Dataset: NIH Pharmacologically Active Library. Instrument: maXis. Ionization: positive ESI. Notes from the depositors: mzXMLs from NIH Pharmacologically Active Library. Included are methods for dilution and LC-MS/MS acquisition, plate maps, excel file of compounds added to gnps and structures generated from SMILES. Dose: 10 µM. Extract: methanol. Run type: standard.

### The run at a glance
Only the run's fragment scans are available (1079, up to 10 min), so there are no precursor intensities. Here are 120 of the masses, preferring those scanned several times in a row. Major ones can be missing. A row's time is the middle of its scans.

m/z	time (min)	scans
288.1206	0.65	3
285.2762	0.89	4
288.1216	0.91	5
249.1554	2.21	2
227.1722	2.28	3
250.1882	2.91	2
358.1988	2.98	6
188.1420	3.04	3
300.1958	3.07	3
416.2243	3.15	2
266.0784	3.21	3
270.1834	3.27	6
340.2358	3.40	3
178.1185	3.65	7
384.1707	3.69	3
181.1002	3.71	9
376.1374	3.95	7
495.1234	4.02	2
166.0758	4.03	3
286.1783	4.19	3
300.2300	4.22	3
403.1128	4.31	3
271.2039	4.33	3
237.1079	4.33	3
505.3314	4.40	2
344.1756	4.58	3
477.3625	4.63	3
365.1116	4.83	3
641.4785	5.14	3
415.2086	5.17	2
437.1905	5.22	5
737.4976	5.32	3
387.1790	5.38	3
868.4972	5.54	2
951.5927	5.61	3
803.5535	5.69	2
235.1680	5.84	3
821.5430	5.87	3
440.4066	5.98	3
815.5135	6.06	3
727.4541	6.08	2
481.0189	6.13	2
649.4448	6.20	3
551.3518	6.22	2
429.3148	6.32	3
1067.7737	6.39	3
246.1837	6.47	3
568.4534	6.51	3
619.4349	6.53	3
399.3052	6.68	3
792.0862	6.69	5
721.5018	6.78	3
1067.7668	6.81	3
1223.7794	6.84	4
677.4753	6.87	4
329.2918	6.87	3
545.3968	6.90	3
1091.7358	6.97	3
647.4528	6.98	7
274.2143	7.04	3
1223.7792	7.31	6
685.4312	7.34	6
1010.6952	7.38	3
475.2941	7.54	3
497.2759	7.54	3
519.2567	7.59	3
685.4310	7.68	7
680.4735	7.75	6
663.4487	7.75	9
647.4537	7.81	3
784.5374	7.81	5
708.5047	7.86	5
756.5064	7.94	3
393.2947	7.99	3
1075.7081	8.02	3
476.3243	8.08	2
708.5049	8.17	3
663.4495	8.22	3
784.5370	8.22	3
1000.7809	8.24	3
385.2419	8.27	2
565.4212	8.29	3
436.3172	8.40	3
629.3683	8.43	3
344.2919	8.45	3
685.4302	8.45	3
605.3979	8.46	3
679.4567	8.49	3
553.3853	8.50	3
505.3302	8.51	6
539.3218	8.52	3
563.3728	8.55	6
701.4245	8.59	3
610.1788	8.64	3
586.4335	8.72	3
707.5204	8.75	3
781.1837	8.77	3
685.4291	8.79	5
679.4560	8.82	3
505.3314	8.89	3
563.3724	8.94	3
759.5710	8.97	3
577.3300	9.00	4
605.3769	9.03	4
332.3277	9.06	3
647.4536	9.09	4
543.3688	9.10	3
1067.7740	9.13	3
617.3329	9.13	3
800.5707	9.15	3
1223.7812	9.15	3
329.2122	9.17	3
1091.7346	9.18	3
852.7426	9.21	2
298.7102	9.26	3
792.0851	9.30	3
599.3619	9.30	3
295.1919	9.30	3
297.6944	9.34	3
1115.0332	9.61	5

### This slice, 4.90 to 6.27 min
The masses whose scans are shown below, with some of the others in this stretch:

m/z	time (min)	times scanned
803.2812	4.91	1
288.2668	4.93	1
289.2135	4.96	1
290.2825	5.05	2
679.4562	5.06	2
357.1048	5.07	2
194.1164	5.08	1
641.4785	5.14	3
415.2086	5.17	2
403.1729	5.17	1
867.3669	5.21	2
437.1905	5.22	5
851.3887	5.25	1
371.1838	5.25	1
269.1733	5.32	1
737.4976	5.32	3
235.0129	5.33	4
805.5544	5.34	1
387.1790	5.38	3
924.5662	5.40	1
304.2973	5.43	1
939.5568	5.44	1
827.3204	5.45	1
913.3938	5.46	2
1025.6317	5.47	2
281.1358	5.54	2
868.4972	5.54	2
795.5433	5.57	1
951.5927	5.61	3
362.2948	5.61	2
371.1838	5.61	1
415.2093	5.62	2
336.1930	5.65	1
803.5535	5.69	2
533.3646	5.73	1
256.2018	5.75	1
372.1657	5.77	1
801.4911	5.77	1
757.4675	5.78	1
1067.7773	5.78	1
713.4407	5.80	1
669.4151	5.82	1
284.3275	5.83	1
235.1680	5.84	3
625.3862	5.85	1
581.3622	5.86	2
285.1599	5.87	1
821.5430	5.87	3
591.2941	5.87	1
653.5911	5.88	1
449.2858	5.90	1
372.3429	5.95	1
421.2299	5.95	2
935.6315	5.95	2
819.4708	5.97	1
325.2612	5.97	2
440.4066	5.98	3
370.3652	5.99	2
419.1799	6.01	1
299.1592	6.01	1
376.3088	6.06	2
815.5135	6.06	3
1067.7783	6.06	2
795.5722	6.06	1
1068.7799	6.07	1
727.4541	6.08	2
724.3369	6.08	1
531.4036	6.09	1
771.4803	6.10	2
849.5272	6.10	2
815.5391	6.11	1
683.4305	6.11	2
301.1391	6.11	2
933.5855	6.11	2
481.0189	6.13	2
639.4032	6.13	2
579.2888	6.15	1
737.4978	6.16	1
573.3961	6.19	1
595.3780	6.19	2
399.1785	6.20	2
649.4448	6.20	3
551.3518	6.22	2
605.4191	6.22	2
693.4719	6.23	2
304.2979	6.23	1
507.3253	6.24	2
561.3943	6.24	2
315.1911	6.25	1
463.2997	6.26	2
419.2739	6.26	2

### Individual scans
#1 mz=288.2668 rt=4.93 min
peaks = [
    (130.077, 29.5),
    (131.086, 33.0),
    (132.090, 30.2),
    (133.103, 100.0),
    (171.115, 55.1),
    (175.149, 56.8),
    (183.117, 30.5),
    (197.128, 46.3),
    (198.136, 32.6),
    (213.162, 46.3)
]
Best ion formula, uncertain: C20H34N+. Some main peaks are unassigned, so the spectrum may be mixed.

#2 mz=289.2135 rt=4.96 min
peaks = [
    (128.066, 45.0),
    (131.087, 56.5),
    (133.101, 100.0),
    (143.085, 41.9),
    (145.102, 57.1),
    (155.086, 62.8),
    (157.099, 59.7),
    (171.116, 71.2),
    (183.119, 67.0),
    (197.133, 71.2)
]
Best ion formula, uncertain: C19H29O2+. Estimated probability 0.83.
Structure candidates for C19H28O2 [M+H]+, most likely first: CC12CCC3C(CC=C4C(O)CCCC43C)C1CCC2=O: 9%; CC12CCC3C(CC=C4CCCC(O)C43C)C1CCC2=O: 4%; CC12CCCCC1=CCC1C2CCC2(CO)C(=O)CCC12: 4%; something else: 83%
Assigned peaks: m/z 133.101 C10H13+; m/z 143.085 C11H11+; m/z 145.102 C11H13+; m/z 155.086 C12H11+; m/z 157.099 C12H13+; m/z 171.116 C13H15+

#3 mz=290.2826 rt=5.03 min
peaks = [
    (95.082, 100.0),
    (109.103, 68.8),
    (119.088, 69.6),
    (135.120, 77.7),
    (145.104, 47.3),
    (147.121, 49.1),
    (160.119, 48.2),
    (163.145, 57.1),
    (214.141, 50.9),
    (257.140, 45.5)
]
Best ion formula, uncertain: C20H36N+. Some main peaks are unassigned, so the spectrum may be mixed.

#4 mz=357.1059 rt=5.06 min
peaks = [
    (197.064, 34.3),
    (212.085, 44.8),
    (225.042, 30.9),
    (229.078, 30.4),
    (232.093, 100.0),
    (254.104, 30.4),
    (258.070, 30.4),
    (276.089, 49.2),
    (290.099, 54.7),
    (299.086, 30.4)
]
Likely formula C16H15F3N2O4 ([M+H]+, ion C16H16F3N2O4+). Estimated probability 0.89. Likely class: Benzene and substituted derivatives.
Structure candidates for C16H15F3N2O4 [M+H]+, most likely first: Bay K8644, COC(=O)C1=C(C)NC(C)=C([N+](=O)[O-])C1c1ccccc1C(F)(F)F: 47%; COC(O)=C1C(C)=NC(C)=C([N+](=O)[O-])C1c1ccccc1C(F)(F)F: 14%; COC(=O)C1=C(C)NC(c2ccccc2C(F)(F)F)C([N+](=O)[O-])=C1C: 6%; COC(=O)C1=C(C)N=C(C)C([N+](=O)[O-])C1c1ccccc1C(F)(F)F: 4%; something else: 29%
Assigned peaks: m/z 258.070 C15H10F2NO+

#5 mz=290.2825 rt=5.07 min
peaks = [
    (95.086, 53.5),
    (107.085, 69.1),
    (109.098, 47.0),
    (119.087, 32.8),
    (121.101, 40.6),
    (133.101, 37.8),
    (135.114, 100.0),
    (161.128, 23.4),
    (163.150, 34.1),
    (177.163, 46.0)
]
Best ion formula, uncertain: C20H36N+. Some main peaks are unassigned, so the spectrum may be mixed.

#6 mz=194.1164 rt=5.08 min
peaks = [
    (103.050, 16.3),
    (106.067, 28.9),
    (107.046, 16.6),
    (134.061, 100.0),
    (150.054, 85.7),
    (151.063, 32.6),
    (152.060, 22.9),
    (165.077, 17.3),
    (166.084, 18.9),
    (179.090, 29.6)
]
Tentatively Ethyl 4-(dimethylamino)benzoate, CCOC(=O)c1ccc(N(C)C)cc1 or a related isomer (C11H15NO2, [M+H]+).

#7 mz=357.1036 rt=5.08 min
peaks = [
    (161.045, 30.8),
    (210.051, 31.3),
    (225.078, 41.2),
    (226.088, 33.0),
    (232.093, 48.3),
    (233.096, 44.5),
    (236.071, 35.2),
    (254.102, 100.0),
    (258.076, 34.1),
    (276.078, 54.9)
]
Best ion formula, uncertain: C16H16F3N2O4+. Estimated probability 0.68.
Structure candidates for C16H15F3N2O4 [M+H]+, most likely first: Bay K8644, COC(=O)C1=C(C)NC(C)=C([N+](=O)[O-])C1c1ccccc1C(F)(F)F: 47%; something else: 53%
Assigned peaks: m/z 210.051 C11H7F3N+; m/z 258.076 C14H12NO4+ (loss of C2H4F3N)

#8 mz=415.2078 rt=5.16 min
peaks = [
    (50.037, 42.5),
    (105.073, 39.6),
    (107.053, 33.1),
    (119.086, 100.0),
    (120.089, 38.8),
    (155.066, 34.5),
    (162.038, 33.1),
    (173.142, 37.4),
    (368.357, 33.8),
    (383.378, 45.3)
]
Best ion formula, uncertain: C22H32NaO6+. This scan alone may not settle the call. Some main peaks are unassigned, so the spectrum may be mixed.

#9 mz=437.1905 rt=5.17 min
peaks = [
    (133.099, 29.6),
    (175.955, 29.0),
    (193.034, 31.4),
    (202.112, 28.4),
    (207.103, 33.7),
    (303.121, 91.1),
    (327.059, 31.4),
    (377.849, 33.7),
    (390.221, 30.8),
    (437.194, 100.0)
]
Best ion formula, uncertain: C24H30NaO6+. Another ion of the same compound would help confirm this. Some main peaks are unassigned, so the spectrum may be mixed.

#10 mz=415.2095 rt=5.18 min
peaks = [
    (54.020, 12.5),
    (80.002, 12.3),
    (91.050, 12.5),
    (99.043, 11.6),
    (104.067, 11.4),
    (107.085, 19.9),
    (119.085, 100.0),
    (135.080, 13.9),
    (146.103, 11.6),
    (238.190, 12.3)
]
Best ion formula, uncertain: C24H31O6+. Estimated probability 0.83.
Assigned peaks: m/z 99.043 C5H7O2+; m/z 107.085 C8H11+; m/z 119.085 C9H11+; m/z 135.080 C9H11O+

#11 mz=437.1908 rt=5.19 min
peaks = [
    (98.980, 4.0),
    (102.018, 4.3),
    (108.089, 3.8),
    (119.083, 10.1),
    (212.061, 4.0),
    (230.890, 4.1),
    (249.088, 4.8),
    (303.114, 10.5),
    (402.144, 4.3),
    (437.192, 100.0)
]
Best ion formula, uncertain: C24H30NaO6+. Another ion of the same compound would help confirm this.

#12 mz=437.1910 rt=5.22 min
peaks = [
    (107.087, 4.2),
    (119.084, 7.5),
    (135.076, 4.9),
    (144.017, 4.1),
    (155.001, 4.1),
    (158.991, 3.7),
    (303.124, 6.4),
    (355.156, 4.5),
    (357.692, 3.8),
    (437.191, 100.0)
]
Best ion formula, uncertain: C24H30NaO6+. Another ion of the same compound would help confirm this.

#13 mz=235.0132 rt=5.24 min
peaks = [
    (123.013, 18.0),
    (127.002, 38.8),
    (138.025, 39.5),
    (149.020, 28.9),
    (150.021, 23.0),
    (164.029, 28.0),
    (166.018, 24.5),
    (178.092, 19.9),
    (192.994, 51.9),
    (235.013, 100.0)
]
Tentatively Riluzole, Nc1nc2ccc(OC(F)(F)F)cc2s1 (C8H5F3N2OS, [M+H]+).

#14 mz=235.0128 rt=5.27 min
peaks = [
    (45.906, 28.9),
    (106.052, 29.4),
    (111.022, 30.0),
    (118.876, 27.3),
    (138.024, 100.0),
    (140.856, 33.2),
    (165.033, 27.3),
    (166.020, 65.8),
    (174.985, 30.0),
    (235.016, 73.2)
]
Tentatively Riluzole, Nc1nc2ccc(OC(F)(F)F)cc2s1 (C8H5F3N2OS, [M+H]+).

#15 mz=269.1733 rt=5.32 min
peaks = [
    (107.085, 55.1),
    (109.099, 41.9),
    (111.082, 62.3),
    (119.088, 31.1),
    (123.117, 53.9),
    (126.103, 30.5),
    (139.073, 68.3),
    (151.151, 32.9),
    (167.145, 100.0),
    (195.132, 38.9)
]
Best ion formula, uncertain: C15H25O4+. This scan alone may not settle the call. Some main peaks are unassigned, so the spectrum may be mixed.

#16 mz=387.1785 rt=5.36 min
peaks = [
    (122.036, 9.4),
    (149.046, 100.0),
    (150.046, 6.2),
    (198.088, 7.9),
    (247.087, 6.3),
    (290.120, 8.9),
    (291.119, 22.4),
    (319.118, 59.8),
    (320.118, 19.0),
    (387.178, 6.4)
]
Likely siloxane background ion. Estimated probability 0.95.

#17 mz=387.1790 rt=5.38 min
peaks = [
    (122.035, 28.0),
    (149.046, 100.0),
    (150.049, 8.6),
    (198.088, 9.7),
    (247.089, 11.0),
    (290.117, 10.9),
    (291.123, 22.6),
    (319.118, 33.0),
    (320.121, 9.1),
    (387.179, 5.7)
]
Likely siloxane background ion. Estimated probability 0.95.

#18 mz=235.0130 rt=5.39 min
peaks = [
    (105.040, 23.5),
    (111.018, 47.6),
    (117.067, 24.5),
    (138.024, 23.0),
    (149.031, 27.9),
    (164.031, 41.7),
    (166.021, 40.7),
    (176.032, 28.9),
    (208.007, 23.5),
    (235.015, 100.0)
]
Tentatively Riluzole, Nc1nc2ccc(OC(F)(F)F)cc2s1 (C8H5F3N2OS, [M+H]+).

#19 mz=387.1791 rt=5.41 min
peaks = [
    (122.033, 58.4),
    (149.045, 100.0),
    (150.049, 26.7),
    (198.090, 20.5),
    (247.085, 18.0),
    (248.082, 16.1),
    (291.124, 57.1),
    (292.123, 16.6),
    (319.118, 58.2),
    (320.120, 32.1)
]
Likely siloxane background ion. This scan alone may not settle the call. Estimated probability 0.93.

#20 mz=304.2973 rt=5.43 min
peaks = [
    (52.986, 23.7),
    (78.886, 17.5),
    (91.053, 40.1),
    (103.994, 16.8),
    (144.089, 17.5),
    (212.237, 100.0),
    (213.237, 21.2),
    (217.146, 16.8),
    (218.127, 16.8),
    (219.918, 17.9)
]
Best ion formula, uncertain: C21H38N+. Some main peaks are unassigned, so the spectrum may be mixed.

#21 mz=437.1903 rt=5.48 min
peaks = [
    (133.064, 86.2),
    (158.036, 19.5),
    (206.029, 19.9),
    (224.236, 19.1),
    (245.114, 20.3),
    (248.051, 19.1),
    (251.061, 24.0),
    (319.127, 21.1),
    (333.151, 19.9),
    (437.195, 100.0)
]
Best ion formula, uncertain: C24H30NaO6+. Another ion of the same compound would help confirm this.

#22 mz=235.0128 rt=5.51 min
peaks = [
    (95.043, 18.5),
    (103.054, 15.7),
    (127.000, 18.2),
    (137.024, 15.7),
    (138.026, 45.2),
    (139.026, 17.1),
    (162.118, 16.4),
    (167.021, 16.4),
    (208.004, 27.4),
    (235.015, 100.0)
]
Tentatively Riluzole, Nc1nc2ccc(OC(F)(F)F)cc2s1 (C8H5F3N2OS, [M+H]+). Estimated probability 0.58. Likely class: Benzothiazoles.
Structure candidates for C8H5F3N2OS [M+H]+, most likely first: Riluzole, Nc1nc2ccc(OC(F)(F)F)cc2s1: 58%; 5-(trifluoromethoxy)-1,3-benzothiazol-2-amine, Nc1nc2cc(OC(F)(F)F)ccc2s1: 4%; something else: 38%
Assigned peaks: m/z 208.004 C7H5F3NOS+ (loss of HCN); m/z 235.015 C8H6F3N2OS+ precursor

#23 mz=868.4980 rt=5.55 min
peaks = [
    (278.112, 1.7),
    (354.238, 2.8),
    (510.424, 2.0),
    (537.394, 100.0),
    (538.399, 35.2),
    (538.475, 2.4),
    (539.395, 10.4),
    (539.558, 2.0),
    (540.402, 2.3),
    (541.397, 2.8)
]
Best ion formula, uncertain: C45H74NO15+. This scan alone may not settle the call. Estimated probability 0.76.
Assigned peaks: m/z 539.395 C31H55O7+

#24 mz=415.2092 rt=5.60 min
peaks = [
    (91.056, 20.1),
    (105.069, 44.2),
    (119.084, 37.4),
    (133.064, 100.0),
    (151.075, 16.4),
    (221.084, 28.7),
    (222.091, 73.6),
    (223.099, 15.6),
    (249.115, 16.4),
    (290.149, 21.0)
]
Best ion formula, uncertain: C24H31O6+. This scan alone may not settle the call. Estimated probability 0.74.
Assigned peaks: m/z 105.069 C8H9+; m/z 119.084 C9H11+; m/z 133.064 C9H9O+; m/z 151.075 C9H11O2+

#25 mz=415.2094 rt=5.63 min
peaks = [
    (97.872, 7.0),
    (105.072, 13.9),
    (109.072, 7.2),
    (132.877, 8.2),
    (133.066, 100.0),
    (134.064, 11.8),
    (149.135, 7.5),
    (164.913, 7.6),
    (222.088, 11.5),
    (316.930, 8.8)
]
Best ion formula, uncertain: C24H31O6+. This scan alone may not settle the call. Estimated probability 0.80.
Assigned peaks: m/z 133.066 C9H9O+

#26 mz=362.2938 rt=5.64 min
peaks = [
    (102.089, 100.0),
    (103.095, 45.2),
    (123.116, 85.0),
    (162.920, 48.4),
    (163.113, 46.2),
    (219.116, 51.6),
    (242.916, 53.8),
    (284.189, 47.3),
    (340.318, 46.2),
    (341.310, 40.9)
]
Best ion formula, uncertain: C19H40NO5+. This scan alone may not settle the call. Some main peaks are unassigned, so the spectrum may be mixed.

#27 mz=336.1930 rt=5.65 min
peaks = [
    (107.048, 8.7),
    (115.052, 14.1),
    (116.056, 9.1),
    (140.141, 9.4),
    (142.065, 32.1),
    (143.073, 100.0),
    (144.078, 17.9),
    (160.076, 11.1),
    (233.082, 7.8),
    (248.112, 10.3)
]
Tentatively CCCCCC(O)c1cccc(OCc2ccc3ccccc3n2)c1 (C22H25NO2, [M+H]+). Estimated probability 0.58. Likely class: Quinolines and derivatives.
Structure candidates for C22H25NO2 [M+H]+, most likely first: CCCCCC(O)c1cccc(OCc2ccc3ccccc3n2)c1: 58%; 1-[4-(quinolin-2-ylmethoxy)phenyl]hexan-1-ol, CCCCCC(O)c1ccc(OCc2ccc3ccccc3n2)cc1: 5%; 1-[2-(quinolin-2-ylmethoxy)phenyl]hexan-1-ol, CCCCCC(O)c1ccccc1OCc1ccc2ccccc2n1: 3%; something else: 34%
Assigned peaks: m/z 107.048 C7H7O+; m/z 115.052 C9H7+; m/z 142.065 C10H8N+; m/z 160.076 C10H10NO+

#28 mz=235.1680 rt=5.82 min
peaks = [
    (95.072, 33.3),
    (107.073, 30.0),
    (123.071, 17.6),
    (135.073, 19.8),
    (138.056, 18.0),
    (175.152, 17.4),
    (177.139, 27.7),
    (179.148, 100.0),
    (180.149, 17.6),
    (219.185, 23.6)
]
Best ion formula, uncertain: C15H23O2+. This scan alone may not settle the call. Some main peaks are unassigned, so the spectrum may be mixed.

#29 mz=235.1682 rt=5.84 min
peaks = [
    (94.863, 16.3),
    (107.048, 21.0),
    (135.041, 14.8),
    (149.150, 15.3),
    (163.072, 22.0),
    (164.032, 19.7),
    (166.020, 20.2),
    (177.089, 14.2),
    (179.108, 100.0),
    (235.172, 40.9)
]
Composition C15H23O2+; not identified further. This scan alone may not settle the call. Some main peaks are unassigned, so the spectrum may be mixed.

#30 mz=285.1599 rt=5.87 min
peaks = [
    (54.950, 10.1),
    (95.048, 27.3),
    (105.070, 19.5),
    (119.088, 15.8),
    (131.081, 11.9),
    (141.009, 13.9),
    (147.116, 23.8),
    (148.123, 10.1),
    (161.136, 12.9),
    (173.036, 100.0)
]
Likely formula C15H25O3P ([M+H]+, ion C15H26O3P+). Estimated probability 0.89. Likely class: Benzene and substituted derivatives. This scan alone may not settle the call.
Assigned peaks: m/z 105.070 C8H9+; m/z 147.116 C11H15+; m/z 173.036 C7H10O3P+

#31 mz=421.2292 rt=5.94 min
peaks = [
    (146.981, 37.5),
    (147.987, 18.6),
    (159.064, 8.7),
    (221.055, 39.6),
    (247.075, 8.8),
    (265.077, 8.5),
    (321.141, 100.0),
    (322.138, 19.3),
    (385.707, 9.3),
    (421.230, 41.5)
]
Tentatively Tri(butoxyethyl)phosphate, CCCCOCCOP(=O)(OCCOCCCC)OCCOCCCC (C18H39O7P, [M+Na]+). Estimated probability 0.58. Likely class: Organic phosphoric acids and derivatives.
Structure candidates for C18H39O7P [M+Na]+, most likely first: Tri(butoxyethyl)phosphate, CCCCOCCOP(=O)(OCCOCCCC)OCCOCCCC: 62%; something else: 38%
Assigned peaks: m/z 146.981 C2H5NaO4P+; m/z 321.141 C12H27NaO6P+; m/z 421.230 C18H39NaO7P+ precursor

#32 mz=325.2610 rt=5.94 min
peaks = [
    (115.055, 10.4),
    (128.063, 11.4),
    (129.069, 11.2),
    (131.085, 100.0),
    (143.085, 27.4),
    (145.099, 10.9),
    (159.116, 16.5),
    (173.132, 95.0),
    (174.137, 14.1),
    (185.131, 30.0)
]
Best ion formula, uncertain: C22H33N2+. Estimated probability 0.53.
Assigned peaks: m/z 115.055 C9H7+; m/z 129.069 C10H9+; m/z 131.085 C10H11+; m/z 143.085 C11H11+; m/z 145.099 C11H13+; m/z 159.116 C12H15+; m/z 173.132 C13H17+; m/z 185.131 C14H17+

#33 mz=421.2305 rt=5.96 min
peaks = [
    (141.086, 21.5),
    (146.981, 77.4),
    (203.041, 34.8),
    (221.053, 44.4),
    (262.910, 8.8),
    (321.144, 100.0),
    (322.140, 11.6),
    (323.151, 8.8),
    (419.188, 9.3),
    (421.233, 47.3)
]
Likely formula C18H39O7P ([M+Na]+, ion C18H39NaO7P+). Estimated probability 0.93. Likely class: Organic phosphoric acids and derivatives.
Structure candidates for C18H39O7P [M+Na]+, most likely first: Tri(butoxyethyl)phosphate, CCCCOCCOP(=O)(OCCOCCCC)OCCOCCCC: 16%; something else: 84%
Assigned peaks: m/z 146.981 C2H5NaO4P+; m/z 321.144 C12H27NaO6P+; m/z 421.233 C18H39NaO7P+ precursor

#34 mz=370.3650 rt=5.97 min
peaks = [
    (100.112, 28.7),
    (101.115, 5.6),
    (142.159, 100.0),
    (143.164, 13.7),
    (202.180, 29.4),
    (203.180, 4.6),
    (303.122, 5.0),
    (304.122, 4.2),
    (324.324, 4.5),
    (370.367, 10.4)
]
Likely formula C23H47NO2 ([M+H]+, ion C23H48NO2+). Estimated probability 0.94.
Structure candidates for C23H47NO2 [M+H]+, most likely first: CCCCCCCCCCCCOC(=O)CCN(CCCC)CCCC (in silico): 15%; something else: 85%
Assigned peaks: m/z 100.112 C6H14N+; m/z 142.159 C9H20N+; m/z 202.180 C11H24NO2+; m/z 203.180 C15H23+; m/z 324.324 C21H42NO+ (loss of C2H6O); m/z 370.367 C23H48NO2+ precursor

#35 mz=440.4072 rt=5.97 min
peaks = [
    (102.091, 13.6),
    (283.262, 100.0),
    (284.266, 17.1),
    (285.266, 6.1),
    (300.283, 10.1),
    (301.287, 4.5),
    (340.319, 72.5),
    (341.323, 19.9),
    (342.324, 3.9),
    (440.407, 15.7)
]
Likely formula C27H53NO3 ([M+H]+, ion C27H54NO3+). Estimated probability 0.95. Likely class: Fatty Acyls.
Structure candidates for C27H53NO3 [M+H]+, most likely first: CCCCCCCCCCCCCCCC(=O)OCCN1C(C)(C)CC(O)CC1(C)C (in silico): 21%; something else: 79%
Assigned peaks: m/z 102.091 C5H12NO+; m/z 283.262 C18H35O2+; m/z 340.319 C21H42NO2+; m/z 440.407 C27H54NO3+ precursor

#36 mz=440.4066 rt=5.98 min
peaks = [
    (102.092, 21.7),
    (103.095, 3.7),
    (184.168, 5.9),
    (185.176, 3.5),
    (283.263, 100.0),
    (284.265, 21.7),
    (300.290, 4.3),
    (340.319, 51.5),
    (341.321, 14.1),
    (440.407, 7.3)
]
Likely formula C27H53NO3 ([M+H]+, ion C27H54NO3+). Estimated probability 0.93. Likely class: Fatty Acyls.
Structure candidates for C27H53NO3 [M+H]+, most likely first: CCCCCCCCCCCCCCCC(=O)OCCN1C(C)(C)CC(O)CC1(C)C (in silico): 21%; something else: 79%
Assigned peaks: m/z 102.092 C5H12NO+; m/z 184.168 C11H22NO+; m/z 283.263 C18H35O2+; m/z 300.290 C18H38NO2+; m/z 340.319 C21H42NO2+; m/z 440.407 C27H54NO3+ precursor

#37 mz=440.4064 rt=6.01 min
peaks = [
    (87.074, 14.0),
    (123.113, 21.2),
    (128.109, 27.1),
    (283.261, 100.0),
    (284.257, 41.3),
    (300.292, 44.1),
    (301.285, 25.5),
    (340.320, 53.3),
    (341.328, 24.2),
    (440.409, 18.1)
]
Likely formula C27H53NO3 ([M+H]+, ion C27H54NO3+). Estimated probability 0.88. Likely class: Fatty Acyls. This scan alone may not settle the call.
Structure candidates for C27H53NO3 [M+H]+, most likely first: CCCCCCCCCCCCCCCC(=O)OCCN1C(C)(C)CC(O)CC1(C)C (in silico): 19%; something else: 81%
Assigned peaks: m/z 283.261 C18H35O2+; m/z 284.257 C17H34NO2+; m/z 300.292 C18H38NO2+; m/z 340.320 C21H42NO2+; m/z 440.409 C27H54NO3+ precursor

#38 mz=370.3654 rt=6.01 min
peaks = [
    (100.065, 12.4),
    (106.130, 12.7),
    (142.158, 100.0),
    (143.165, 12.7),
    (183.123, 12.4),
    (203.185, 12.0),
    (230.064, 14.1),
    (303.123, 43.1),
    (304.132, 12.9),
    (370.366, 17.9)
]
Best ion formula, uncertain: C23H48NO2+. This scan alone may not settle the call. Some main peaks are unassigned, so the spectrum may be mixed.

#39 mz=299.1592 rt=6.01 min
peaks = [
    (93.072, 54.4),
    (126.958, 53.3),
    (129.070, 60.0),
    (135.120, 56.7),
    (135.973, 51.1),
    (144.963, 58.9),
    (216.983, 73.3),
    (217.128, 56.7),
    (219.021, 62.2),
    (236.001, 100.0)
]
Best ion formula, uncertain: C17H24NaO3+. Another ion of the same compound would help confirm this. Some main peaks are unassigned, so the spectrum may be mixed.

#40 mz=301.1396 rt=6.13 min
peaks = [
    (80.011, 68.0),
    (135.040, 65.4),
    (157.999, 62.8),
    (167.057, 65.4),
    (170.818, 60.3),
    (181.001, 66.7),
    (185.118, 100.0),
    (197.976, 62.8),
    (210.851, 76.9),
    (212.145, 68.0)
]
Best ion formula, uncertain: C16H22NaO4+. Another ion of the same compound would help confirm this. Some main peaks are unassigned, so the spectrum may be mixed.

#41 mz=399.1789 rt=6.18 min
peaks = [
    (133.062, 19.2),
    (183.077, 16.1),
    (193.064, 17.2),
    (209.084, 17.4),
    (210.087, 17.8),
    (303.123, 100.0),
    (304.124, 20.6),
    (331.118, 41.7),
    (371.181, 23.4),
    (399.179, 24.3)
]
Likely formula C24H22N4O2 ([M+H]+, ion C24H23N4O2+). Estimated probability 0.75.
Structure candidates for C24H22N4O2 [M+H]+, most likely first: Nc1ncnc2c1c(-c1ccc(Oc3ccccc3)cc1)cn2C1CCC(=O)CC1: 26%; O=CNc1ncnc2c1c(-c1ccc(Oc3ccccc3)cc1)cn2C1CCCC1 (in silico): 11%; something else: 63%
Assigned peaks: m/z 193.064 C14H9O+; m/z 303.123 C18H15N4O+ (loss of C6H8O); m/z 331.118 C19H15N4O2+ (loss of C5H8); m/z 371.181 C23H23N4O+ (loss of CO); m/z 399.179 C24H23N4O2+ precursor

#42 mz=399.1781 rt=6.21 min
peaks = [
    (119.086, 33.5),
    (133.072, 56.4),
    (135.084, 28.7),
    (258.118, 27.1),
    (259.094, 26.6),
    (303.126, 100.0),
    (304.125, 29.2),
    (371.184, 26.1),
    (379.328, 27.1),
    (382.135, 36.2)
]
Best ion formula, uncertain: C21H28NaO6+. Some main peaks are unassigned, so the spectrum may be mixed.

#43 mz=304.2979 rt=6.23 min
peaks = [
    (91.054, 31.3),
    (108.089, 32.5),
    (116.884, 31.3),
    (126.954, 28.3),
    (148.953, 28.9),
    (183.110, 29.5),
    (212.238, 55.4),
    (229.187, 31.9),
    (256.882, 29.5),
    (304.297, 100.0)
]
Tentatively Benzododecinium, CCCCCCCCCCCC[N+](C)(C)Cc1ccccc1 or a related isomer (C21H38N, [M]+). Some main peaks are unassigned, so the spectrum may be mixed.

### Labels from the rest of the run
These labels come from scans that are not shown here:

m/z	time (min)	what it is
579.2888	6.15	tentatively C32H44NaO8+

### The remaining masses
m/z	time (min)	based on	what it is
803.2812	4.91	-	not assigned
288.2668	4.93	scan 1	tentatively C20H34N+ (the spectrum may be mixed)
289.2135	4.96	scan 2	tentatively C19H29O2+
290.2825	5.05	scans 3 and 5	tentatively C20H36N+ (the spectrum may be mixed)
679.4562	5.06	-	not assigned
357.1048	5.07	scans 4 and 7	probably C16H15F3N2O4 [M+H]+
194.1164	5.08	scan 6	tentatively Ethyl 4-(dimethylamino)benzoate or an isomer, C11H15NO2 [M+H]+
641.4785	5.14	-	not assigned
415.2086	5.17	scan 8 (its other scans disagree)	tentatively C22H32NaO6+ (the spectrum may be mixed)
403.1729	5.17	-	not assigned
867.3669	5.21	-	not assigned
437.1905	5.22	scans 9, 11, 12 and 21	tentatively C24H30NaO6+ (the spectrum may be mixed)
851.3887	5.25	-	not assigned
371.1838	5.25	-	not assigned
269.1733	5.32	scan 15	tentatively C15H25O4+ (the spectrum may be mixed)
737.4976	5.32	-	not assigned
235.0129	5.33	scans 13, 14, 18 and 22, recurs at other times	tentatively Riluzole, C8H5F3N2OS [M+H]+ (perhaps background, or a peak's tail)
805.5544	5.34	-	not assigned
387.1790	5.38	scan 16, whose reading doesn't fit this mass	not assigned
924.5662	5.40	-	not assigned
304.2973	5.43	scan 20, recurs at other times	tentatively C21H38N+ (the spectrum may be mixed) (perhaps background, or a peak's tail)
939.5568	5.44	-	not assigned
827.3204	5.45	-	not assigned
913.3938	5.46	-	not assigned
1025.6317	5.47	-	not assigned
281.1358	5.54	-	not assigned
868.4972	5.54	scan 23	tentatively C45H74NO15+
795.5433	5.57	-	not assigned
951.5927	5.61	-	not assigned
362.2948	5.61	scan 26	tentatively C19H40NO5+ (the spectrum may be mixed)
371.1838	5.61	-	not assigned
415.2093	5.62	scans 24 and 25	tentatively C24H31O6+
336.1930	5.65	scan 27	tentatively CCCCCC(O)c1cccc(OCc2ccc3ccccc3n2)c1, C22H25NO2 [M+H]+
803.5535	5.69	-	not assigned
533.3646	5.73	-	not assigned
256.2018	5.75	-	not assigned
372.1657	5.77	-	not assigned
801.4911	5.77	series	likely a PEG-type polymer or detergent, in a series with steps of C2H4O
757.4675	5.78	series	likely a PEG-type polymer or detergent, in a series with steps of C2H4O
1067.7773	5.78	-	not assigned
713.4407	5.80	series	likely a PEG-type polymer or detergent, in a series with steps of C2H4O
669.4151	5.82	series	likely a PEG-type polymer or detergent, in a series with steps of C2H4O
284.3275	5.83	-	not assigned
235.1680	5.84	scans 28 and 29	tentatively C15H23O2+ (the spectrum may be mixed)
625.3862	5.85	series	likely a PEG-type polymer or detergent, in a series with steps of C2H4O
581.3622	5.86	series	likely a PEG-type polymer or detergent, in a series with steps of C2H4O
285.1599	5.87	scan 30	probably C15H25O3P [M+H]+
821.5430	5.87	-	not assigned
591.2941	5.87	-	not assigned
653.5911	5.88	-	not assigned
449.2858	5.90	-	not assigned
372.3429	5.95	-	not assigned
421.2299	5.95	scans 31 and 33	tentatively Tri(butoxyethyl)phosphate, C18H39O7P [M+Na]+, usually a lab contaminant
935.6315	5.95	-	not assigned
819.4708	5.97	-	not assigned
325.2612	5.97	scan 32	tentatively C22H33N2+
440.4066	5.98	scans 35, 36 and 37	probably C27H53NO3 [M+H]+
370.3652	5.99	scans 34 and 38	probably C23H47NO2 [M+H]+
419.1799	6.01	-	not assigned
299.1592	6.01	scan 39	tentatively C17H24NaO3+ (the spectrum may be mixed)
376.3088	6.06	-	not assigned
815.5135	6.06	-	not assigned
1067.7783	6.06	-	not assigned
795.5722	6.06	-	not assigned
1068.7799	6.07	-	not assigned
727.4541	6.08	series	likely a PEG-type polymer or detergent, in a series with steps of C2H4O
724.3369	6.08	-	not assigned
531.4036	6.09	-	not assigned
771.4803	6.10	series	likely a PEG-type polymer or detergent, in a series with steps of C2H4O
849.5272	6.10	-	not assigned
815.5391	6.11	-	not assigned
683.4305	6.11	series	likely a PEG-type polymer or detergent, in a series with steps of C2H4O
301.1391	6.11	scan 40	tentatively C16H22NaO4+ (the spectrum may be mixed)
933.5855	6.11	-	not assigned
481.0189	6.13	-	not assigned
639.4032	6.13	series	likely a PEG-type polymer or detergent, in a series with steps of C2H4O
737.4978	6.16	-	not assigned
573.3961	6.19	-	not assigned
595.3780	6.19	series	likely a PEG-type polymer or detergent, in a series with steps of C2H4O
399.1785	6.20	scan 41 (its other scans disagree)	probably C24H22N4O2 [M+H]+
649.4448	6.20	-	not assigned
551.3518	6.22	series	likely a PEG-type polymer or detergent, in a series with steps of C2H4O
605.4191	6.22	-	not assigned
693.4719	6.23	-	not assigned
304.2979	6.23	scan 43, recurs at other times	tentatively Benzododecinium or an isomer, C21H38N [M]+ (the spectrum may be mixed), usually a lab contaminant (perhaps background, or a peak's tail)
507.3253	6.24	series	likely a PEG-type polymer or detergent, in a series with steps of C2H4O
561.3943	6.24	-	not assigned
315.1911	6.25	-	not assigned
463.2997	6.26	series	likely a PEG-type polymer or detergent, in a series with steps of C2H4O
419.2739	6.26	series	likely a PEG-type polymer or detergent, in a series with steps of C2H4O